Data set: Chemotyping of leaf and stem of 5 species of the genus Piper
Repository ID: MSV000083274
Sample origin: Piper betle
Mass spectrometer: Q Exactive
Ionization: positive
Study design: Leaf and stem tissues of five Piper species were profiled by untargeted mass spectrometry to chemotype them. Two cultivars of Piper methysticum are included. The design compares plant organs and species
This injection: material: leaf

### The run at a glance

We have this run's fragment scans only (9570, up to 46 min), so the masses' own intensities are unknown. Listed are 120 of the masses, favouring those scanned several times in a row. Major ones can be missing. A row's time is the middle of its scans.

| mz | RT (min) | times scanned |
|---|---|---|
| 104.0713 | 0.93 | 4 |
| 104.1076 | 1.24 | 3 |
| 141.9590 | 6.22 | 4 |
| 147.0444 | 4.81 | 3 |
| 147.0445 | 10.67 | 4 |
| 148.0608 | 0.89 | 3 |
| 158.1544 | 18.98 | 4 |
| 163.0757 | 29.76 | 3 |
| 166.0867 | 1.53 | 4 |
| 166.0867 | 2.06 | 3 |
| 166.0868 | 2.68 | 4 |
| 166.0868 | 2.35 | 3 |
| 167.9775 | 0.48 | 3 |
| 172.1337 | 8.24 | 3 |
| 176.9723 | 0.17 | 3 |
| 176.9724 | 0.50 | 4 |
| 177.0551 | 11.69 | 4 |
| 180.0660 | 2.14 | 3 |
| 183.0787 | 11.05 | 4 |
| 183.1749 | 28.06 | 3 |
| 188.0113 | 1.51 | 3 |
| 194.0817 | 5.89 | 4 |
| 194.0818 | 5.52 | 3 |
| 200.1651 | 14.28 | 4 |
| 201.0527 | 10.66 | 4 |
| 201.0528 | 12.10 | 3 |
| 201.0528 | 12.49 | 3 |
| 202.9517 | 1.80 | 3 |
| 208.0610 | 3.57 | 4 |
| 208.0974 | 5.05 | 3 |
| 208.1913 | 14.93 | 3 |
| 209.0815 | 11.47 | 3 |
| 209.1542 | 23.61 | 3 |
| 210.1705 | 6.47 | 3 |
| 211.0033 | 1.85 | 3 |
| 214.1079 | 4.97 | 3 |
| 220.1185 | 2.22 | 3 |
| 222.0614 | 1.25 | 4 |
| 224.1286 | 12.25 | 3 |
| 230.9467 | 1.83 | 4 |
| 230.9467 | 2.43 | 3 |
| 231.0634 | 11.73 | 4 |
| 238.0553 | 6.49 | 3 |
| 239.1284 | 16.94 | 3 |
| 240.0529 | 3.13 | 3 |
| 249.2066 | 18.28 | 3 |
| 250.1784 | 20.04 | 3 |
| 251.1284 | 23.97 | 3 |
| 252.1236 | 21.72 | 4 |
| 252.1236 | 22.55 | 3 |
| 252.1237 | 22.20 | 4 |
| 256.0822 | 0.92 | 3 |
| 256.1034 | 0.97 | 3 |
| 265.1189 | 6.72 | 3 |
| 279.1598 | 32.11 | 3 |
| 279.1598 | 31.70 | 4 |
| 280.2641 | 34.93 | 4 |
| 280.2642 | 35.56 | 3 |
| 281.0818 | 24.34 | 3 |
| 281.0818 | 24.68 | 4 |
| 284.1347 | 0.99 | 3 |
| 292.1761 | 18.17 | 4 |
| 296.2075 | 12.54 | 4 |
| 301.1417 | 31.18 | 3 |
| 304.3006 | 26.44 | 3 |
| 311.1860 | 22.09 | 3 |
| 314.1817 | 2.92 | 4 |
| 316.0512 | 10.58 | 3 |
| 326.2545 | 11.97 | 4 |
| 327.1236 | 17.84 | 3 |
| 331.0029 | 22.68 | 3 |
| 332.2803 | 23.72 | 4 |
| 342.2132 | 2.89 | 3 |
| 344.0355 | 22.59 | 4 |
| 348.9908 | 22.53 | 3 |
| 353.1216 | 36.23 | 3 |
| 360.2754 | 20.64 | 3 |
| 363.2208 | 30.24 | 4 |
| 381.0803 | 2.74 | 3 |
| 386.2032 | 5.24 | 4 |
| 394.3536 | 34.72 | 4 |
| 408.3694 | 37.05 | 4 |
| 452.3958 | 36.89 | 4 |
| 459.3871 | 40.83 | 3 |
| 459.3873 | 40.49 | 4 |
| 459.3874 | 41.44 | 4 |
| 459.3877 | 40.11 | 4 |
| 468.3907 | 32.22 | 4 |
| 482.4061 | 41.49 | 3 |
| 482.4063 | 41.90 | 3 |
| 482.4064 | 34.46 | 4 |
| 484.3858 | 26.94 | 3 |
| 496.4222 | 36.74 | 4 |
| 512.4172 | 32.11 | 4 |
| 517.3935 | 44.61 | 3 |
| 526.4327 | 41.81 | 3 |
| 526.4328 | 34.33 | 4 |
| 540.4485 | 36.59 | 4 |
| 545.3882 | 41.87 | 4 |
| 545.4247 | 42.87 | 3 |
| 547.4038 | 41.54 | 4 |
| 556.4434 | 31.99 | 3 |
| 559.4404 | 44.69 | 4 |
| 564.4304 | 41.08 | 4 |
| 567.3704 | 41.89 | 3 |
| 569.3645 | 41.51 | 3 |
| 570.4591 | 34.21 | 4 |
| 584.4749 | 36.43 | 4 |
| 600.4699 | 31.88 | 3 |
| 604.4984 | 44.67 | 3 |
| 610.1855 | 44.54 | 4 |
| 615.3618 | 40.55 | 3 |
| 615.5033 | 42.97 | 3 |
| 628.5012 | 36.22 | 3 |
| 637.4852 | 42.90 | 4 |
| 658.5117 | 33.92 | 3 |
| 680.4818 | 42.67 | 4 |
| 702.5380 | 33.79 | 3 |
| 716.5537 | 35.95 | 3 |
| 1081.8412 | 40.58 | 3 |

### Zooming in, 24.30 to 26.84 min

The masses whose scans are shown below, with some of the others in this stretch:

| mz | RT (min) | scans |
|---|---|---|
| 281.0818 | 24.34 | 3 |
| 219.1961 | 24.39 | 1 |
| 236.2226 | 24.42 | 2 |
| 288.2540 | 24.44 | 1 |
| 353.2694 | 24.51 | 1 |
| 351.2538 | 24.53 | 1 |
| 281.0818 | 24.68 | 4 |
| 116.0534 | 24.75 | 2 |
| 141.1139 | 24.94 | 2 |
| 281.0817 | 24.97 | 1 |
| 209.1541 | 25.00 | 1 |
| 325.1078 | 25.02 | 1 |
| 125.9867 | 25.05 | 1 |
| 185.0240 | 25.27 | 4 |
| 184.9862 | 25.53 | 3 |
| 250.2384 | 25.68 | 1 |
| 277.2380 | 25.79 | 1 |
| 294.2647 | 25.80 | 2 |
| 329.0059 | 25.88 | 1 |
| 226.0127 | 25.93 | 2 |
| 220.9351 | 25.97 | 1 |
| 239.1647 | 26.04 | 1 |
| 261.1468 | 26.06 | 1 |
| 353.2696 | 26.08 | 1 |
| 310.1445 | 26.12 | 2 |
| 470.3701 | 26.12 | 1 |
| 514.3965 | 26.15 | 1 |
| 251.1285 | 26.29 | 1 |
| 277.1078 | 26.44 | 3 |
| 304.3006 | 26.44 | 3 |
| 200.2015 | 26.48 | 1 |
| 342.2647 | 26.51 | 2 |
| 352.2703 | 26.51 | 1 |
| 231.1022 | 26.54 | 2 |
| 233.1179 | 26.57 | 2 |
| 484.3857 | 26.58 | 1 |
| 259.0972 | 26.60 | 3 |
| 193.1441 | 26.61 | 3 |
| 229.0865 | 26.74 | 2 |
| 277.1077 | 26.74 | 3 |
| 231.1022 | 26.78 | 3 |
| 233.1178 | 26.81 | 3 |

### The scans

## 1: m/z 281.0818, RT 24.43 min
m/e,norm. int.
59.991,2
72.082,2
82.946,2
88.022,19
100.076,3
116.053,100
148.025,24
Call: [M+H]+ of C10H20N2OS3; a weak lead is S-(diethylcarbamothioylsulfanyl) N,N-diethylcarbamothioate, CCN(CC)C(=O)SSC(=S)N(CC)CC or something close to it.
Structure candidates for C10H20N2OS3 [M+H]+, most likely first:
  S-(diethylcarbamothioylsulfanyl) N,N-diethylcarbamothioate, CCN(CC)C(=O)SSC(=S)N(CC)CC 0.43
  other 0.57
Fragment ions:
  m/z 88.022 C3H6NS+
  m/z 116.053 C5H10NS+
  m/z 148.025 C5H10NS2+

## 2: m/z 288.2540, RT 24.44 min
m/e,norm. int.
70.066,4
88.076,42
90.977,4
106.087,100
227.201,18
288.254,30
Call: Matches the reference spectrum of Lauryl diethanolamide. Formula C16H33NO3, ion [M+H]+, structure CCCCCCCCCCCC(=O)N(CCO)CCO. Branching and double-bond position are not determined by this spectrum.
Fragment ions:
  m/z 70.066 C4H8N+
  m/z 88.076 C4H10NO+
  m/z 106.087 C4H12NO2+
  m/z 227.201 C14H27O2+
  m/z 288.254 precursor

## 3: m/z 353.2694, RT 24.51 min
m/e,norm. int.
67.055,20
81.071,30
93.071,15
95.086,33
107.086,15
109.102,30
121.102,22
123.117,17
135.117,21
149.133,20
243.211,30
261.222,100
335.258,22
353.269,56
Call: The ion is C21H37O4+. Likely class: Fatty Acyls.
Fragment ions:
  m/z 67.055 C5H7+
  m/z 81.071 C6H9+
  m/z 93.071 C7H9+
  m/z 95.086 C7H11+
  m/z 107.086 C8H11+
  m/z 109.102 C8H13+
  m/z 121.102 C9H13+
  m/z 123.117 C9H15+
  m/z 135.117 C10H15+
  m/z 149.133 C11H17+
  m/z 243.211 C18H27+
  m/z 261.222 C18H29O+
  m/z 335.258 C21H35O3+
  m/z 353.269 precursor

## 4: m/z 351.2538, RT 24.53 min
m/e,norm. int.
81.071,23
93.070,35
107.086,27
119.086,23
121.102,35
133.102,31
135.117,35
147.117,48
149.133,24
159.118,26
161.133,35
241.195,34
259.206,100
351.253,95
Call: Likely the lipid MG 18:4 (C21H34O4, [M+H]+).
Fragment ions:
  m/z 81.071 C6H9+
  m/z 93.070 C7H9+
  m/z 107.086 C8H11+
  m/z 119.086 C9H11+
  m/z 121.102 C9H13+
  m/z 133.102 C10H13+
  m/z 135.117 C10H15+
  m/z 147.117 C11H15+
  m/z 149.133 C11H17+
  m/z 159.118 C12H15+
  m/z 161.133 C12H17+
  m/z 241.195 C18H25+
  m/z 259.206 C18H27O+
  m/z 351.253 precursor

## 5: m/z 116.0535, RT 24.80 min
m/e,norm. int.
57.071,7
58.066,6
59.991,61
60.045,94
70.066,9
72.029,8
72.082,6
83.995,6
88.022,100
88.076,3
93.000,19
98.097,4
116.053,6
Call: [M+H]+ of C5H9NS; best candidate, uncertain: Butyl isothiocyanate, CCCCN=C=S.
Structure candidates for C5H9NS [M+H]+, most likely first:
  Butyl isothiocyanate, CCCCN=C=S 0.57
  2-isothiocyanatobutane, CCC(C)N=C=S 0.07
  Isobutyl isothiocyanate, CC(C)CN=C=S 0.03
  other 0.33
Fragment ions:
  m/z 57.071 C4H9+
  m/z 58.066 C3H8N+
  m/z 59.991 CH2NS+
  m/z 70.066 C4H8N+
  m/z 72.082 C4H10N+
  m/z 88.022 C3H6NS+
  m/z 116.053 precursor

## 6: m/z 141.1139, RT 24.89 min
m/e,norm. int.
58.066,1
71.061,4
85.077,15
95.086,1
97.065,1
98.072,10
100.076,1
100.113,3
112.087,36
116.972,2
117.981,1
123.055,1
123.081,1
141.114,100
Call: Neutral formula C6H12N4 ([M+H]+); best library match Methenamine, SMILES C1N2CN3CN1CN(C2)C3.
Fragment ions:
  m/z 58.066 C3H8N+
  m/z 71.061 C3H7N2+
  m/z 85.077 C4H9N2+
  m/z 98.072 C4H8N3+
  m/z 112.087 C5H10N3+
  m/z 141.114 precursor

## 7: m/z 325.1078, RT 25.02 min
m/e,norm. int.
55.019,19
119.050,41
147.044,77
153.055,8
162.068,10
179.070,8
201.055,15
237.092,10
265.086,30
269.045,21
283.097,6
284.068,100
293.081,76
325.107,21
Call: The ion is C19H17O5+.
Fragment ions:
  m/z 55.019 C3H3O+
  m/z 119.050 C8H7O+
  m/z 147.044 C9H7O2+
  m/z 153.055 C8H9O3+
  m/z 162.068 C10H10O2+•
  m/z 179.070 C10H11O3+
  m/z 201.055 C12H9O3+
  m/z 237.092 C16H13O2+
  m/z 265.086 C17H13O3+
  m/z 269.045 C15H9O5+
  m/z 283.097 C17H15O4+
  m/z 284.068 C16H12O5+•
  m/z 293.081 C18H13O4+
  m/z 325.107 precursor

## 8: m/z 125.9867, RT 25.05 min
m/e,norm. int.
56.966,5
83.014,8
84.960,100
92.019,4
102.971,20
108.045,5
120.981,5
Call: Probably not a sample metabolite as such: calcium adduct ion, CaC3H4NO2+.

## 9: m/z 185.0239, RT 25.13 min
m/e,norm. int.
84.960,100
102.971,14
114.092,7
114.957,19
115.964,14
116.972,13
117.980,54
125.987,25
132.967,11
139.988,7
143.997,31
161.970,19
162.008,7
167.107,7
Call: Reads as inorganic or metal-containing ion.

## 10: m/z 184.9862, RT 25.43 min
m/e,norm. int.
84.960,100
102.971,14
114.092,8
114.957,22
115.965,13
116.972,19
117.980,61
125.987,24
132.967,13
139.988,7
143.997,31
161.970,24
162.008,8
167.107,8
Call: Reads as inorganic or metal-containing ion.

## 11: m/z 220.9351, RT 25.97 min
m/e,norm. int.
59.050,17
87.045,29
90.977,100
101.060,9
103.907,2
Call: Unassigned.

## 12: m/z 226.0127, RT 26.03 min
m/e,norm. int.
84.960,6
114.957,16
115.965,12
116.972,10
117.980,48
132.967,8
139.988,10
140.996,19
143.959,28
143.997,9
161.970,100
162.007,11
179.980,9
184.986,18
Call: Reads as inorganic or metal-containing ion.

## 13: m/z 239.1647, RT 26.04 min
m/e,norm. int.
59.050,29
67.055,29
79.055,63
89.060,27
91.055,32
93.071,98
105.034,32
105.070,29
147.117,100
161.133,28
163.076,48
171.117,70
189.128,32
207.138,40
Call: Likely formula C14H22O3 ([M+H]+, ion C14H23O3+).
Fragment ions:
  m/z 59.050 C3H7O+
  m/z 67.055 C5H7+
  m/z 79.055 C6H7+
  m/z 91.055 C7H7+
  m/z 93.071 C7H9+
  m/z 105.034 C7H5O+
  m/z 105.070 C8H9+
  m/z 147.117 C11H15+
  m/z 161.133 C12H17+
  m/z 171.117 C13H15+
  m/z 189.128 C13H17O+
  m/z 207.138 C13H19O2+

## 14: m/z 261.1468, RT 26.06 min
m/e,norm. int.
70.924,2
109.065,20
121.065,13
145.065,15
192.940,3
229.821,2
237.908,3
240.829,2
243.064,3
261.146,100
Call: Comes out with scan 13, and the two masses fit one molecule, C14H22O3, as [M+H]+ there and [M+Na]+ here. That would make the ion C14H22NaO3+.
Fragment ions:
  m/z 109.065 C7H9O+
  m/z 121.065 C8H9O+
  m/z 261.146 precursor

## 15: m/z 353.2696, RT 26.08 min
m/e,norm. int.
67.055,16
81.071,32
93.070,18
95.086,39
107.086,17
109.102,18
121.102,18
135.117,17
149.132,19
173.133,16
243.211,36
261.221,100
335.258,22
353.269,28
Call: [M+H]+ of MG 18:3, C21H36O4.
Fragment ions:
  m/z 67.055 C5H7+
  m/z 81.071 C6H9+
  m/z 93.070 C7H9+
  m/z 95.086 C7H11+
  m/z 107.086 C8H11+
  m/z 109.102 C8H13+
  m/z 121.102 C9H13+
  m/z 135.117 C10H15+
  m/z 149.132 C11H17+
  m/z 173.133 C13H17+
  m/z 243.211 C18H27+
  m/z 261.221 C18H29O+
  m/z 335.258 C21H35O3+
  m/z 353.269 precursor

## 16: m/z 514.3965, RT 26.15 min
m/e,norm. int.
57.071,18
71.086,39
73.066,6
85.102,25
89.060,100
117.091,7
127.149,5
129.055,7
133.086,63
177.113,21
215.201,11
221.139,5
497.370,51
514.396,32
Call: Likely formula C25H52O9 ([M+NH4]+, ion C25H56NO9+).
Structure candidates for C25H52O9 [M+NH4]+, most likely first:
  CCCCCCCCCOCCOCCOCCOCCOCCOCCOCCOCCO 0.46
  CC(C)CCCCCCOCCOCCOCCOCCOCCOCCOCCOCCO (in silico) 0.03
  other 0.51
Fragment ions:
  m/z 57.071 C4H9+
  m/z 71.086 C5H11+
  m/z 73.066 C4H9O+
  m/z 85.102 C6H13+
  m/z 89.060 C4H9O2+
  m/z 117.091 C6H13O2+
  m/z 127.149 C9H19+
  m/z 129.055 C6H9O3+
  m/z 133.086 C6H13O3+
  m/z 177.113 C8H17O4+
  m/z 215.201 C13H27O2+
  m/z 221.139 C10H21O5+
  m/z 497.370 C25H53O9+
  m/z 514.396 precursor

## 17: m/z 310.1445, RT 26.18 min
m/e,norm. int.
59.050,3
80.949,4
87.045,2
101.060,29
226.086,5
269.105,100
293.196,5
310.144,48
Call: The ion is C19H20NO3+.
Fragment ions:
  m/z 101.060 C5H9O2+
  m/z 226.086 C14H12NO2+
  m/z 269.105 C16H15NO3+•
  m/z 310.144 precursor

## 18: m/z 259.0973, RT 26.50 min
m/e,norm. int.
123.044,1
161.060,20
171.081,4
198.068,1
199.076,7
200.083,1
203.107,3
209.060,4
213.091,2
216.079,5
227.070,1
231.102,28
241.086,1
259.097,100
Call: Level 2: Yangonin | C15H14O4 | [M+H]+ | COc1ccc(C=Cc2cc(OC)cc(=O)o2)cc1.
Fragment ions:
  m/z 123.044 C7H7O2+
  m/z 161.060 C10H9O2+
  m/z 171.081 C12H11O+
  m/z 199.076 C13H11O2+
  m/z 203.107 C13H15O2+
  m/z 209.060 C14H9O2+
  m/z 213.091 C14H13O2+
  m/z 216.079 C13H12O3+•
  m/z 227.070 C14H11O3+
  m/z 231.102 C14H15O3+
  m/z 241.086 C15H13O3+
  m/z 259.097 precursor

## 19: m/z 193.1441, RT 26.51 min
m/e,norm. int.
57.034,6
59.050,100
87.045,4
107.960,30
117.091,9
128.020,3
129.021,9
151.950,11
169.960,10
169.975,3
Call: Likely formula C9H20O4 ([M+H]+, ion C9H21O4+).
Structure candidates for C9H20O4 [M+H]+, most likely first:
  2-[2-(2-hydroxypropoxy)propoxy]propan-1-ol, CC(O)COC(C)COC(C)CO 0.20
  3-[3-(3-hydroxypropoxy)propoxy]propan-1-ol, OCCCOCCCOCCCO 0.05
  1-[2-(2-hydroxypropoxy)propoxy]propan-2-ol, CC(O)COCC(C)OCC(C)O 0.03
  other 0.72
Fragment ions:
  m/z 57.034 C3H5O+
  m/z 59.050 C3H7O+
  m/z 117.091 C6H13O2+

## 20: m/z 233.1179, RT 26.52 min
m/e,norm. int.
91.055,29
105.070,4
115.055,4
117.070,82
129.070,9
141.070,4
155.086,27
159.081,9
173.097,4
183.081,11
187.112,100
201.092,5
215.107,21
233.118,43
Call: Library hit: Dihydrokavain; C14H16O3; [M+H]+; COC1=CC(=O)OC(CCc2ccccc2)C1.
Fragment ions:
  m/z 91.055 C7H7+ benzyl/tropylium
  m/z 105.070 C8H9+
  m/z 115.055 C9H7+
  m/z 117.070 C9H9+
  m/z 129.070 C10H9+
  m/z 141.070 C11H9+
  m/z 155.086 C12H11+
  m/z 159.081 C11H11O+
  m/z 173.097 C12H13O+
  m/z 183.081 C13H11O+
  m/z 187.112 C13H15O+
  m/z 201.092 C13H13O2+
  m/z 215.107 C14H15O2+
  m/z 233.118 precursor

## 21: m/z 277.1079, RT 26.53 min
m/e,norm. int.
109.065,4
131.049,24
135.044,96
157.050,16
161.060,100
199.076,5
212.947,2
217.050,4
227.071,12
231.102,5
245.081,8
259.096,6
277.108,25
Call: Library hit: 7,8-dihydromethysticin; C15H16O5; [M+H]+; COC1=CC(=O)OC(CCc2ccc3c(c2)OCO3)C1. Regioisomers cannot be ruled out by MS2.
Fragment ions:
  m/z 109.065 C7H9O+
  m/z 131.049 C9H7O+
  m/z 135.044 C8H7O2+ methylenedioxybenzyl or methoxybenzoyl
  m/z 161.060 C10H9O2+
  m/z 199.076 C13H11O2+
  m/z 217.050 C12H9O4+
  m/z 227.071 C14H11O3+
  m/z 231.102 C14H15O3+
  m/z 245.081 C14H13O4+
  m/z 259.096 C15H15O4+
  m/z 277.108 precursor

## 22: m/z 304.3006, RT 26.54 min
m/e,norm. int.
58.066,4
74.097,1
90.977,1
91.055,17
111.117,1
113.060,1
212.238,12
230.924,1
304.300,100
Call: [M]+ of C21H38N: Benzododecinium, CCCCCCCCCCCC[N+](C)(C)Cc1ccccc1, or an isomer much like it. Likely class: Benzene and substituted derivatives.
Fragment ions:
  m/z 58.066 C3H8N+
  m/z 91.055 C7H7+
  m/z 212.238 C14H30N+
  m/z 304.300 precursor

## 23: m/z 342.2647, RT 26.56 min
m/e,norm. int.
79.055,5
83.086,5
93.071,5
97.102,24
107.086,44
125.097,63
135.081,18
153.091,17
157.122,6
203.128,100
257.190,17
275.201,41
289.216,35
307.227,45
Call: The ion is C19H36NO4+.
Fragment ions:
  m/z 79.055 C6H7+
  m/z 83.086 C6H11+
  m/z 93.071 C7H9+
  m/z 97.102 C7H13+
  m/z 107.086 C8H11+
  m/z 125.097 C8H13O+
  m/z 135.081 C9H11O+
  m/z 153.091 C9H13O2+
  m/z 157.122 C9H17O2+
  m/z 203.128 C10H19O4+
  m/z 257.190 C18H25O+
  m/z 275.201 C18H27O2+
  m/z 289.216 C19H29O2+
  m/z 307.227 C19H31O3+

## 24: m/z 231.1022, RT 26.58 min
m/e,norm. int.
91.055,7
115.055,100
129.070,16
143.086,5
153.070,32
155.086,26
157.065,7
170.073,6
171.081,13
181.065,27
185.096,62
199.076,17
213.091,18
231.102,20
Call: C14H14O3, seen as [M+H]+. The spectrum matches Kawain, COC1=CC(=O)OC(C=Cc2ccccc2)C1 (MSI level 2).
Fragment ions:
  m/z 91.055 C7H7+ benzyl/tropylium
  m/z 115.055 C9H7+
  m/z 129.070 C10H9+
  m/z 143.086 C11H11+
  m/z 153.070 C12H9+
  m/z 155.086 C12H11+
  m/z 157.065 C11H9O+
  m/z 171.081 C12H11O+
  m/z 181.065 C13H9O+
  m/z 185.096 C13H13O+
  m/z 199.076 C13H11O2+
  m/z 213.091 C14H13O2+
  m/z 231.102 precursor

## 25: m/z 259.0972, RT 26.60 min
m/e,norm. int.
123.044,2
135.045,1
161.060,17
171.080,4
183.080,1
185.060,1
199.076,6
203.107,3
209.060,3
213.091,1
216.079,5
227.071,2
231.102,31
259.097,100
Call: Neutral formula C15H14O4 ([M+H]+); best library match Yangonin, SMILES c1cc(C=Cc2cc(OC)cc(=O)o2)ccc1OC.
Fragment ions:
  m/z 123.044 C7H7O2+
  m/z 135.045 C8H7O2+
  m/z 161.060 C10H9O2+
  m/z 171.080 C12H11O+
  m/z 183.080 C13H11O+
  m/z 185.060 C12H9O2+
  m/z 199.076 C13H11O2+
  m/z 203.107 C13H15O2+
  m/z 209.060 C14H9O2+
  m/z 213.091 C14H13O2+
  m/z 216.079 C13H12O3+•
  m/z 227.071 C14H11O3+
  m/z 231.102 C14H15O3+
  m/z 259.097 precursor

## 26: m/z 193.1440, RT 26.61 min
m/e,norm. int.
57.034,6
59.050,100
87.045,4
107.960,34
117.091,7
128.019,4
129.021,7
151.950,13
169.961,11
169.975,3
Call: Likely formula C9H20O4 ([M+H]+, ion C9H21O4+).
Structure candidates for C9H20O4 [M+H]+, most likely first:
  2-[2-(2-hydroxypropoxy)propoxy]propan-1-ol, CC(O)COC(C)COC(C)CO 0.20
  3-[3-(3-hydroxypropoxy)propoxy]propan-1-ol, OCCCOCCCOCCCO 0.05
  1-[2-(2-hydroxypropoxy)propoxy]propan-2-ol, CC(O)COCC(C)OCC(C)O 0.03
  other 0.72
Fragment ions:
  m/z 57.034 C3H5O+
  m/z 59.050 C3H7O+
  m/z 117.091 C6H13O2+

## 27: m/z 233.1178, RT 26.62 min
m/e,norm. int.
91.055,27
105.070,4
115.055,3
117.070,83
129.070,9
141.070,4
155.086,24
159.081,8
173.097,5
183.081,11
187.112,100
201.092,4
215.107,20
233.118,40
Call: Level 2: Dihydrokavain | C14H16O3 | [M+H]+ | c1ccccc1CCC1CC(OC)=CC(=O)O1.
Fragment ions:
  m/z 91.055 C7H7+ benzyl/tropylium
  m/z 105.070 C8H9+
  m/z 115.055 C9H7+
  m/z 117.070 C9H9+
  m/z 129.070 C10H9+
  m/z 141.070 C11H9+
  m/z 155.086 C12H11+
  m/z 159.081 C11H11O+
  m/z 173.097 C12H13O+
  m/z 183.081 C13H11O+
  m/z 187.112 C13H15O+
  m/z 201.092 C13H13O2+
  m/z 215.107 C14H15O2+
  m/z 233.118 precursor

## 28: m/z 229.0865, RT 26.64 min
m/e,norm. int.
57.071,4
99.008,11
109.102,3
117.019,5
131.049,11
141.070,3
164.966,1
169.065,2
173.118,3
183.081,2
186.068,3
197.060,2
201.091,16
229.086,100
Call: Formula C14H12O3, ion [M+H]+. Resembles Desmethoxyyangonin (COc1cc(C=Cc2ccccc2)oc(=O)c1) but not peak for peak; possibly an isomer.
Fragment ions:
  m/z 131.049 C9H7O+
  m/z 141.070 C11H9+
  m/z 169.065 C12H9O+
  m/z 183.081 C13H11O+
  m/z 186.068 C12H10O2+•
  m/z 197.060 C13H9O2+
  m/z 201.091 C13H13O2+
  m/z 229.086 precursor

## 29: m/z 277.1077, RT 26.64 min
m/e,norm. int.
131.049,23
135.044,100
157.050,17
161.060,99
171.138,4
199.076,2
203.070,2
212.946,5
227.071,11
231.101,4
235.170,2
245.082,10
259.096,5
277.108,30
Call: Level 2: 7,8-dihydromethysticin | C15H16O5 | [M+H]+ | O1COc2cc(CCC3CC(OC)=CC(=O)O3)ccc21.
Fragment ions:
  m/z 131.049 C9H7O+
  m/z 135.044 C8H7O2+ methylenedioxybenzyl or methoxybenzoyl
  m/z 161.060 C10H9O2+
  m/z 199.076 C13H11O2+
  m/z 203.070 C12H11O3+
  m/z 227.071 C14H11O3+
  m/z 231.101 C14H15O3+
  m/z 245.082 C14H13O4+
  m/z 259.096 C15H15O4+
  m/z 277.108 precursor

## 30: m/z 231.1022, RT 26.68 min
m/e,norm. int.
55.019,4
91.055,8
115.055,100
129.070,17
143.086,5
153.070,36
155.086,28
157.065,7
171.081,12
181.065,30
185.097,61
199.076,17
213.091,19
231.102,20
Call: Kawain, C14H14O3, [M+H]+, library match (level 2). SMILES COC1=CC(=O)OC(C=Cc2ccccc2)C1.
Fragment ions:
  m/z 55.019 C3H3O+
  m/z 91.055 C7H7+ benzyl/tropylium
  m/z 115.055 C9H7+
  m/z 129.070 C10H9+
  m/z 143.086 C11H11+
  m/z 153.070 C12H9+
  m/z 155.086 C12H11+
  m/z 157.065 C11H9O+
  m/z 171.081 C12H11O+
  m/z 181.065 C13H9O+
  m/z 185.097 C13H13O+
  m/z 199.076 C13H11O2+
  m/z 213.091 C14H13O2+
  m/z 231.102 precursor

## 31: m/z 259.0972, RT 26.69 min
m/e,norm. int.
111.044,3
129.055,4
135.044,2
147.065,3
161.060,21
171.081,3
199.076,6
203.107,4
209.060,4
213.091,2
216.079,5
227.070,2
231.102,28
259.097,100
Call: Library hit: Yangonin; C15H14O4; [M+H]+; COc1ccc(C=Cc2cc(OC)cc(=O)o2)cc1.
Fragment ions:
  m/z 135.044 C8H7O2+
  m/z 161.060 C10H9O2+
  m/z 171.081 C12H11O+
  m/z 199.076 C13H11O2+
  m/z 203.107 C13H15O2+
  m/z 209.060 C14H9O2+
  m/z 213.091 C14H13O2+
  m/z 216.079 C13H12O3+•
  m/z 227.070 C14H11O3+
  m/z 231.102 C14H15O3+
  m/z 259.097 precursor

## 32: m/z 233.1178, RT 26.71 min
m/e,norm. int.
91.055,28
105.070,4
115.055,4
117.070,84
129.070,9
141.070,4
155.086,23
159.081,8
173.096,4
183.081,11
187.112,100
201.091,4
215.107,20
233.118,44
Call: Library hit: Dihydrokavain; C14H16O3; [M+H]+; COC1=CC(=O)OC(CCc2ccccc2)C1. Regioisomers cannot be ruled out by MS2.
Fragment ions:
  m/z 91.055 C7H7+ benzyl/tropylium
  m/z 105.070 C8H9+
  m/z 115.055 C9H7+
  m/z 117.070 C9H9+
  m/z 129.070 C10H9+
  m/z 141.070 C11H9+
  m/z 155.086 C12H11+
  m/z 159.081 C11H11O+
  m/z 173.096 C12H13O+
  m/z 183.081 C13H11O+
  m/z 187.112 C13H15O+
  m/z 201.091 C13H13O2+
  m/z 215.107 C14H15O2+
  m/z 233.118 precursor

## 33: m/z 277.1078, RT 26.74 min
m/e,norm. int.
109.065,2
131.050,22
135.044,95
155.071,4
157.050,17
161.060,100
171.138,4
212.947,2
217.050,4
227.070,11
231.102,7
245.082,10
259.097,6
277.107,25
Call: [M+H]+, C15H16O5, COC1=CC(=O)OC(CCc2ccc3c(c2)OCO3)C1, 7,8-dihydromethysticin [level 2].
Fragment ions:
  m/z 109.065 C7H9O+
  m/z 131.050 C9H7O+
  m/z 135.044 C8H7O2+ methylenedioxybenzyl or methoxybenzoyl
  m/z 155.071 C8H11O3+
  m/z 161.060 C10H9O2+
  m/z 217.050 C12H9O4+
  m/z 227.070 C14H11O3+
  m/z 231.102 C14H15O3+
  m/z 245.082 C14H13O4+
  m/z 259.097 C15H15O4+
  m/z 277.107 precursor

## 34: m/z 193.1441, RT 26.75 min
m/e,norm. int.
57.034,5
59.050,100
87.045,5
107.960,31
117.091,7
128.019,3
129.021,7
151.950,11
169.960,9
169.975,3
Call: Likely formula C9H20O4 ([M+H]+, ion C9H21O4+).
Structure candidates for C9H20O4 [M+H]+, most likely first:
  2-[2-(2-hydroxypropoxy)propoxy]propan-1-ol, CC(O)COC(C)COC(C)CO 0.20
  3-[3-(3-hydroxypropoxy)propoxy]propan-1-ol, OCCCOCCCOCCCO 0.05
  1-[2-(2-hydroxypropoxy)propoxy]propan-2-ol, CC(O)COCC(C)OCC(C)O 0.03
  other 0.72
Fragment ions:
  m/z 57.034 C3H5O+
  m/z 59.050 C3H7O+
  m/z 87.045 C4H7O2+
  m/z 117.091 C6H13O2+

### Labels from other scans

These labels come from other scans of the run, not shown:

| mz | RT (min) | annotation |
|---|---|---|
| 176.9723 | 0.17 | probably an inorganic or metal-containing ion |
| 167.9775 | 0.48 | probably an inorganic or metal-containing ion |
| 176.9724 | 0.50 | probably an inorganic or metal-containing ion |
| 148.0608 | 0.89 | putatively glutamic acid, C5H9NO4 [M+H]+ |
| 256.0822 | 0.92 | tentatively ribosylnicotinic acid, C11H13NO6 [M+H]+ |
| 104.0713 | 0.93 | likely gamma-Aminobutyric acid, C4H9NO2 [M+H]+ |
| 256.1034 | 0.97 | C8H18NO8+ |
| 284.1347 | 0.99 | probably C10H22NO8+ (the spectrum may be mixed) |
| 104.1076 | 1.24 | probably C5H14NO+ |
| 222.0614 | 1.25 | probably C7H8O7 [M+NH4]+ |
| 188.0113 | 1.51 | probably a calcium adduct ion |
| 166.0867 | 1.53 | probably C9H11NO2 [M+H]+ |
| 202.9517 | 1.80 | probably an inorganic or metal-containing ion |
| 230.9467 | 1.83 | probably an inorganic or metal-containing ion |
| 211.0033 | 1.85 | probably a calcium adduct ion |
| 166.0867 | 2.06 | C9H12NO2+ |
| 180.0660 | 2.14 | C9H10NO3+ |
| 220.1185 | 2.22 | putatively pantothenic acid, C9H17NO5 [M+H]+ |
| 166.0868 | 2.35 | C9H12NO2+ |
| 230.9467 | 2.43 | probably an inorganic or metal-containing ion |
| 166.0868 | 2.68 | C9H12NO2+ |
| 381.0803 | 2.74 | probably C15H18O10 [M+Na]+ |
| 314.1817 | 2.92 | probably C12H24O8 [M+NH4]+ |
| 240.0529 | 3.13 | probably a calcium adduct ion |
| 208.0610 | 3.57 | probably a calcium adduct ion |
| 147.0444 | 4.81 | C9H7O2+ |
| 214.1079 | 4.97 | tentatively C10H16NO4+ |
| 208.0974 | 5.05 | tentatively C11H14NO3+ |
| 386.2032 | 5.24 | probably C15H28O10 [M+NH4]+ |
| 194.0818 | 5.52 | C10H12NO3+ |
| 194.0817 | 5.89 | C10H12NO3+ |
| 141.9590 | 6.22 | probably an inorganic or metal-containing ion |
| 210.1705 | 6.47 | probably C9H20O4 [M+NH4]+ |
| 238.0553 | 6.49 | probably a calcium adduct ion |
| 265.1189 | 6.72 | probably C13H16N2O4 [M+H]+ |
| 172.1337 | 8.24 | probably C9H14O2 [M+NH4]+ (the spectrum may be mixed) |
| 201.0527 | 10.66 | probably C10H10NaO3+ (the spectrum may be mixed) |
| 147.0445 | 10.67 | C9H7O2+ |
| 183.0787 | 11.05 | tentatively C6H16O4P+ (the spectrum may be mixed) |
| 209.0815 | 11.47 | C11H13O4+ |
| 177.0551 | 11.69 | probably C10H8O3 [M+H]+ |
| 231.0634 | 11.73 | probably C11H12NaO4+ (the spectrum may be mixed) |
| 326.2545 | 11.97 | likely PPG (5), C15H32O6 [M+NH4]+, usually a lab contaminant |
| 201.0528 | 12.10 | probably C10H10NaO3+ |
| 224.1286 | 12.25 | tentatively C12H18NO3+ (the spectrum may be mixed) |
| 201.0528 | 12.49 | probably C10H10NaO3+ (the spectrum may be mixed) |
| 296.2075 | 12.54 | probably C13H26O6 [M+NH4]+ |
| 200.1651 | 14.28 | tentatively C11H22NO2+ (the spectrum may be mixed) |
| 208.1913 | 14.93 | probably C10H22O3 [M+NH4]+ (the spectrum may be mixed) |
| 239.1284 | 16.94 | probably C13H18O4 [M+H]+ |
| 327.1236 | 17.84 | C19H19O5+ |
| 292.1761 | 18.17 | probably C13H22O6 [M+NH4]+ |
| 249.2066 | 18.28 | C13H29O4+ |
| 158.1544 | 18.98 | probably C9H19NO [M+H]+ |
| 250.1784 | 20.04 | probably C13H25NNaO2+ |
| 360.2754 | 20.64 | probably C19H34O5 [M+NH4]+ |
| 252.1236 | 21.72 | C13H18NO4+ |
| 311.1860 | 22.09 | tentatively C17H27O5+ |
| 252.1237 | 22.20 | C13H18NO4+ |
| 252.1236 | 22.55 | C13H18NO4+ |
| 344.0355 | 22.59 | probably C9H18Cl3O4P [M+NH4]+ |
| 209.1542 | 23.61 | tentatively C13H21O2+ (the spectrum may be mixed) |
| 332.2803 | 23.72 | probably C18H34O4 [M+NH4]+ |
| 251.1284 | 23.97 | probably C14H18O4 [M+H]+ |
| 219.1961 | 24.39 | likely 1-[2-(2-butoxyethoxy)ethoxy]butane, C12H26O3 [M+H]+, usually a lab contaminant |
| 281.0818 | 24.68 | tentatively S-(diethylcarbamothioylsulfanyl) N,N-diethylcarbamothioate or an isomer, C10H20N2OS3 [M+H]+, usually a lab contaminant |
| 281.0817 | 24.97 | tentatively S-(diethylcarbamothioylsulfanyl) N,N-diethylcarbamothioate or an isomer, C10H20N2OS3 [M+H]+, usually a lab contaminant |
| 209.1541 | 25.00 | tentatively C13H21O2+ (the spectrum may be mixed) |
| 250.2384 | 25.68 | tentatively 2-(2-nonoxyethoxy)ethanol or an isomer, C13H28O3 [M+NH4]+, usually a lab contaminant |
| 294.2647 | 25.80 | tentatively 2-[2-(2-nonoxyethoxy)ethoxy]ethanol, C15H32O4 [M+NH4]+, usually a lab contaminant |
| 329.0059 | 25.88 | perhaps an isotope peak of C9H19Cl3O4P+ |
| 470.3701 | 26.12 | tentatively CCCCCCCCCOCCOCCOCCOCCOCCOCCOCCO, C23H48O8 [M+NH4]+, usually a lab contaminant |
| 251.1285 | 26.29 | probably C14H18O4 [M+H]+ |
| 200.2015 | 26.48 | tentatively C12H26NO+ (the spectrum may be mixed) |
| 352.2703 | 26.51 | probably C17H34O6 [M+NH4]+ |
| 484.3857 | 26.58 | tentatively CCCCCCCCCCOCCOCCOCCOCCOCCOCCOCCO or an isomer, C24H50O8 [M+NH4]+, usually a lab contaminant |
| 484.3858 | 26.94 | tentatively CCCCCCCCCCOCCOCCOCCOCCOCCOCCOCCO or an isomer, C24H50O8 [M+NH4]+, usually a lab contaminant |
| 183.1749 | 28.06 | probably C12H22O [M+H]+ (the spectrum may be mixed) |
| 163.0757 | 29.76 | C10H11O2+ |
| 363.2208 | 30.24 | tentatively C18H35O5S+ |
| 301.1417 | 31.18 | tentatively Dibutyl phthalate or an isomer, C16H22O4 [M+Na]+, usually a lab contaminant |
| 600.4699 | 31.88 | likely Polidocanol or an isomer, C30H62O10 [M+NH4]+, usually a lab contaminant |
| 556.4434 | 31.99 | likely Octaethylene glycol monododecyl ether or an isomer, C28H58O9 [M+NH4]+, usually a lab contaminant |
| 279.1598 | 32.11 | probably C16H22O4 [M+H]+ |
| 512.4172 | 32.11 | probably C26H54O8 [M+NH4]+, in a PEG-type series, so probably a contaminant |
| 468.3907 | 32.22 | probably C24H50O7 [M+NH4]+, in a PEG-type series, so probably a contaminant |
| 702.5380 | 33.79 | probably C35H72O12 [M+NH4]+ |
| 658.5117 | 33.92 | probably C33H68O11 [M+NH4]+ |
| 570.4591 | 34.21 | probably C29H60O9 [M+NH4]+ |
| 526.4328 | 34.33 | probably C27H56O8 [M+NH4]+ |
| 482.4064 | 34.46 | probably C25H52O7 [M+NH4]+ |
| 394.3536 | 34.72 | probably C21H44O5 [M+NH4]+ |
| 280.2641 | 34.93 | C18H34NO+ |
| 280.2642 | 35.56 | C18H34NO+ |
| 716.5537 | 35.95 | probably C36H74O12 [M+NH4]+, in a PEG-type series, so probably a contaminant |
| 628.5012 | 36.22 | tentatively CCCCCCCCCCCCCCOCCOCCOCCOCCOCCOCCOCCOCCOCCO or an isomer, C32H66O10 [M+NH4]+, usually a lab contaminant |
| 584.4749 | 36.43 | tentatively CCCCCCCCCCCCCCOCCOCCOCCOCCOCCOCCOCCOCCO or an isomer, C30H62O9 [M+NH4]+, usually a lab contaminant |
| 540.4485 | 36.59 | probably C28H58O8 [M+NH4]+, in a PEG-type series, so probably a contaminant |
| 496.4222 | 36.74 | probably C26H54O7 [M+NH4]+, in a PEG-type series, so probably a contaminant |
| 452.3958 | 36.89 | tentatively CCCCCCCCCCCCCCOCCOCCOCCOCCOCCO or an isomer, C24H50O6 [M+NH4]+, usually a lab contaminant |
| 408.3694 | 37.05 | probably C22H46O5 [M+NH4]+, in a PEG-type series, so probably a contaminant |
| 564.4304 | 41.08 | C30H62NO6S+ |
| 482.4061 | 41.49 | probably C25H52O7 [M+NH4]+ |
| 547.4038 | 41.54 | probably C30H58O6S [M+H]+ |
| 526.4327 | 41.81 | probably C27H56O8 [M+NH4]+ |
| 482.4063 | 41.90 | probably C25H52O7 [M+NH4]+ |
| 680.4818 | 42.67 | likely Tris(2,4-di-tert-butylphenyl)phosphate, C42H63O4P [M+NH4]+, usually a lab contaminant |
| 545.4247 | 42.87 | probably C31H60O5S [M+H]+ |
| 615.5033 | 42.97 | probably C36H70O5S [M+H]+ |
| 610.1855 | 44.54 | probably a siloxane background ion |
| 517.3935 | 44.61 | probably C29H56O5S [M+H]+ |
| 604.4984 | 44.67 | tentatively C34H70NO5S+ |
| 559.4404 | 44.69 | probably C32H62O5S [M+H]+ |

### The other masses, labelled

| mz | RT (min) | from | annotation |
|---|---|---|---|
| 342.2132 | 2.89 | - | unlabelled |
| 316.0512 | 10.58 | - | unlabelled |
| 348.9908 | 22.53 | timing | probably [M+Na]+ of the molecule that gives 344.0355 (C9H18Cl3O4P) |
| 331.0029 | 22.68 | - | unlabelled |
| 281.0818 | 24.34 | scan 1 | tentatively S-(diethylcarbamothioylsulfanyl) N,N-diethylcarbamothioate or an isomer, C10H20N2OS3 [M+H]+, usually a lab contaminant |
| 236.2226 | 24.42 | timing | probably [M+NH4]+ of the molecule that gives 219.1961 (likely 1-[2-(2-butoxyethoxy)ethoxy]butane), usually a lab contaminant |
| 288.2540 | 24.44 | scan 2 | putatively Lauryl diethanolamide or an isomer, C16H33NO3 [M+H]+, usually a lab contaminant |
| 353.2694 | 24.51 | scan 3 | C21H37O4+ |
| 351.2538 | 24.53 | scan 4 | likely MG 18:4, C21H34O4 [M+H]+ |
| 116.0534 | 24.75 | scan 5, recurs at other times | tentatively Butyl isothiocyanate, C5H9NS [M+H]+ (perhaps background, or a peak's tail) |
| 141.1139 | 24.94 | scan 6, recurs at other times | putatively Methenamine, C6H12N4 [M+H]+, usually a lab contaminant (perhaps background, or a peak's tail) |
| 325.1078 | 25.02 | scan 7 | C19H17O5+ |
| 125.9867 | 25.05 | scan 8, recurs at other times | probably a calcium adduct ion (perhaps background, or a peak's tail) |
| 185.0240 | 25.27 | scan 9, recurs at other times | probably an inorganic or metal-containing ion (perhaps background, or a peak's tail) |
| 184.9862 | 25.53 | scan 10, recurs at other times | probably an inorganic or metal-containing ion (perhaps background, or a peak's tail) |
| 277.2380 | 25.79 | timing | probably [M+H]+ of the molecule that gives 294.2647 (tentatively 2-[2-(2-nonoxyethoxy)ethoxy]ethanol), usually a lab contaminant |
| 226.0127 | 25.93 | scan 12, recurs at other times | probably an inorganic or metal-containing ion (perhaps background, or a peak's tail) |
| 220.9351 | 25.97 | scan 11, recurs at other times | unlabelled (perhaps background, or a peak's tail) |
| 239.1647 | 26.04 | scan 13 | probably C14H22O3 [M+H]+ |
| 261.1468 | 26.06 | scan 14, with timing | probably [M+Na]+ of the molecule that gives 239.1647 (C14H22O3) |
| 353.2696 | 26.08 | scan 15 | MG 18:3, C21H36O4 [M+H]+ |
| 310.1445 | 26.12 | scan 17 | C19H20NO3+ |
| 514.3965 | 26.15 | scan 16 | probably C25H52O9 [M+NH4]+ |
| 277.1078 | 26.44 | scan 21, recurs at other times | putatively 7,8-dihydromethysticin, C15H16O5 [M+H]+ (perhaps background, or a peak's tail) |
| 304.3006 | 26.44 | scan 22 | Benzododecinium or an isomer, C21H38N [M]+, usually a lab contaminant |
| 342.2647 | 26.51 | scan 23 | C19H36NO4+ |
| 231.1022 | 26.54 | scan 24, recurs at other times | putatively Kawain, C14H14O3 [M+H]+ (perhaps background, or a peak's tail) |
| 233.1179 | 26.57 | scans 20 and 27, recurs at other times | putatively Dihydrokavain, C14H16O3 [M+H]+ (perhaps background, or a peak's tail) |
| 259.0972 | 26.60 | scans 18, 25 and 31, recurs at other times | putatively Yangonin, C15H14O4 [M+H]+ (perhaps background, or a peak's tail) |
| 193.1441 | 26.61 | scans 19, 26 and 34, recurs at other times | probably C9H20O4 [M+H]+ (perhaps background, or a peak's tail) |
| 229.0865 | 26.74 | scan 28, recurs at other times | tentatively Desmethoxyyangonin or an isomer, C14H12O3 [M+H]+ (perhaps background, or a peak's tail) |
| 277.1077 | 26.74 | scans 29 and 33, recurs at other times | putatively 7,8-dihydromethysticin, C15H16O5 [M+H]+ (perhaps background, or a peak's tail) |
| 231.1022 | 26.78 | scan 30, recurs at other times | putatively Kawain, C14H14O3 [M+H]+ (perhaps background, or a peak's tail) |
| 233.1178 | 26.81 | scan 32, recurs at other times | putatively Dihydrokavain, C14H16O3 [M+H]+ (perhaps background, or a peak's tail) |
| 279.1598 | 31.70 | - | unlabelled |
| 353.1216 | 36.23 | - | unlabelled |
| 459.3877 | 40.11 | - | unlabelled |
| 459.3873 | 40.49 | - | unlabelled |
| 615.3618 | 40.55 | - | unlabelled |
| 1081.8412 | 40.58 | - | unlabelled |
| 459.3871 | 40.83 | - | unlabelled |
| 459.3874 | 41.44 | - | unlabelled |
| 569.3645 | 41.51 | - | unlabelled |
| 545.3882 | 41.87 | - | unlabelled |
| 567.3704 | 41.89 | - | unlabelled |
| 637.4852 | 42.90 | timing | probably [M+Na]+ of the molecule that gives 615.5033 (C36H70O5S) |

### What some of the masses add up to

- At 22.59 min, 2 masses probably come from one molecule, C9H18Cl3O4P: 344.0355 [M+NH4]+ and 348.9908 [M+Na]+.
- At 24.39 min, 2 masses probably come from one molecule, likely 1-[2-(2-butoxyethoxy)ethoxy]butane (C12H26O3), usually a lab contaminant: 219.1961 [M+H]+ and 236.2226 [M+NH4]+.
- At 25.80 min, 2 masses probably come from one molecule, tentatively 2-[2-(2-nonoxyethoxy)ethoxy]ethanol (C15H32O4), usually a lab contaminant: 294.2647 [M+NH4]+ and 277.2380 [M+H]+.
- At 26.04 min, 2 masses probably come from one molecule, C14H22O3: 239.1647 [M+H]+ and 261.1468 [M+Na]+.
- At 42.97 min, 2 masses probably come from one molecule, C36H70O5S: 615.5033 [M+H]+ and 637.4852 [M+Na]+.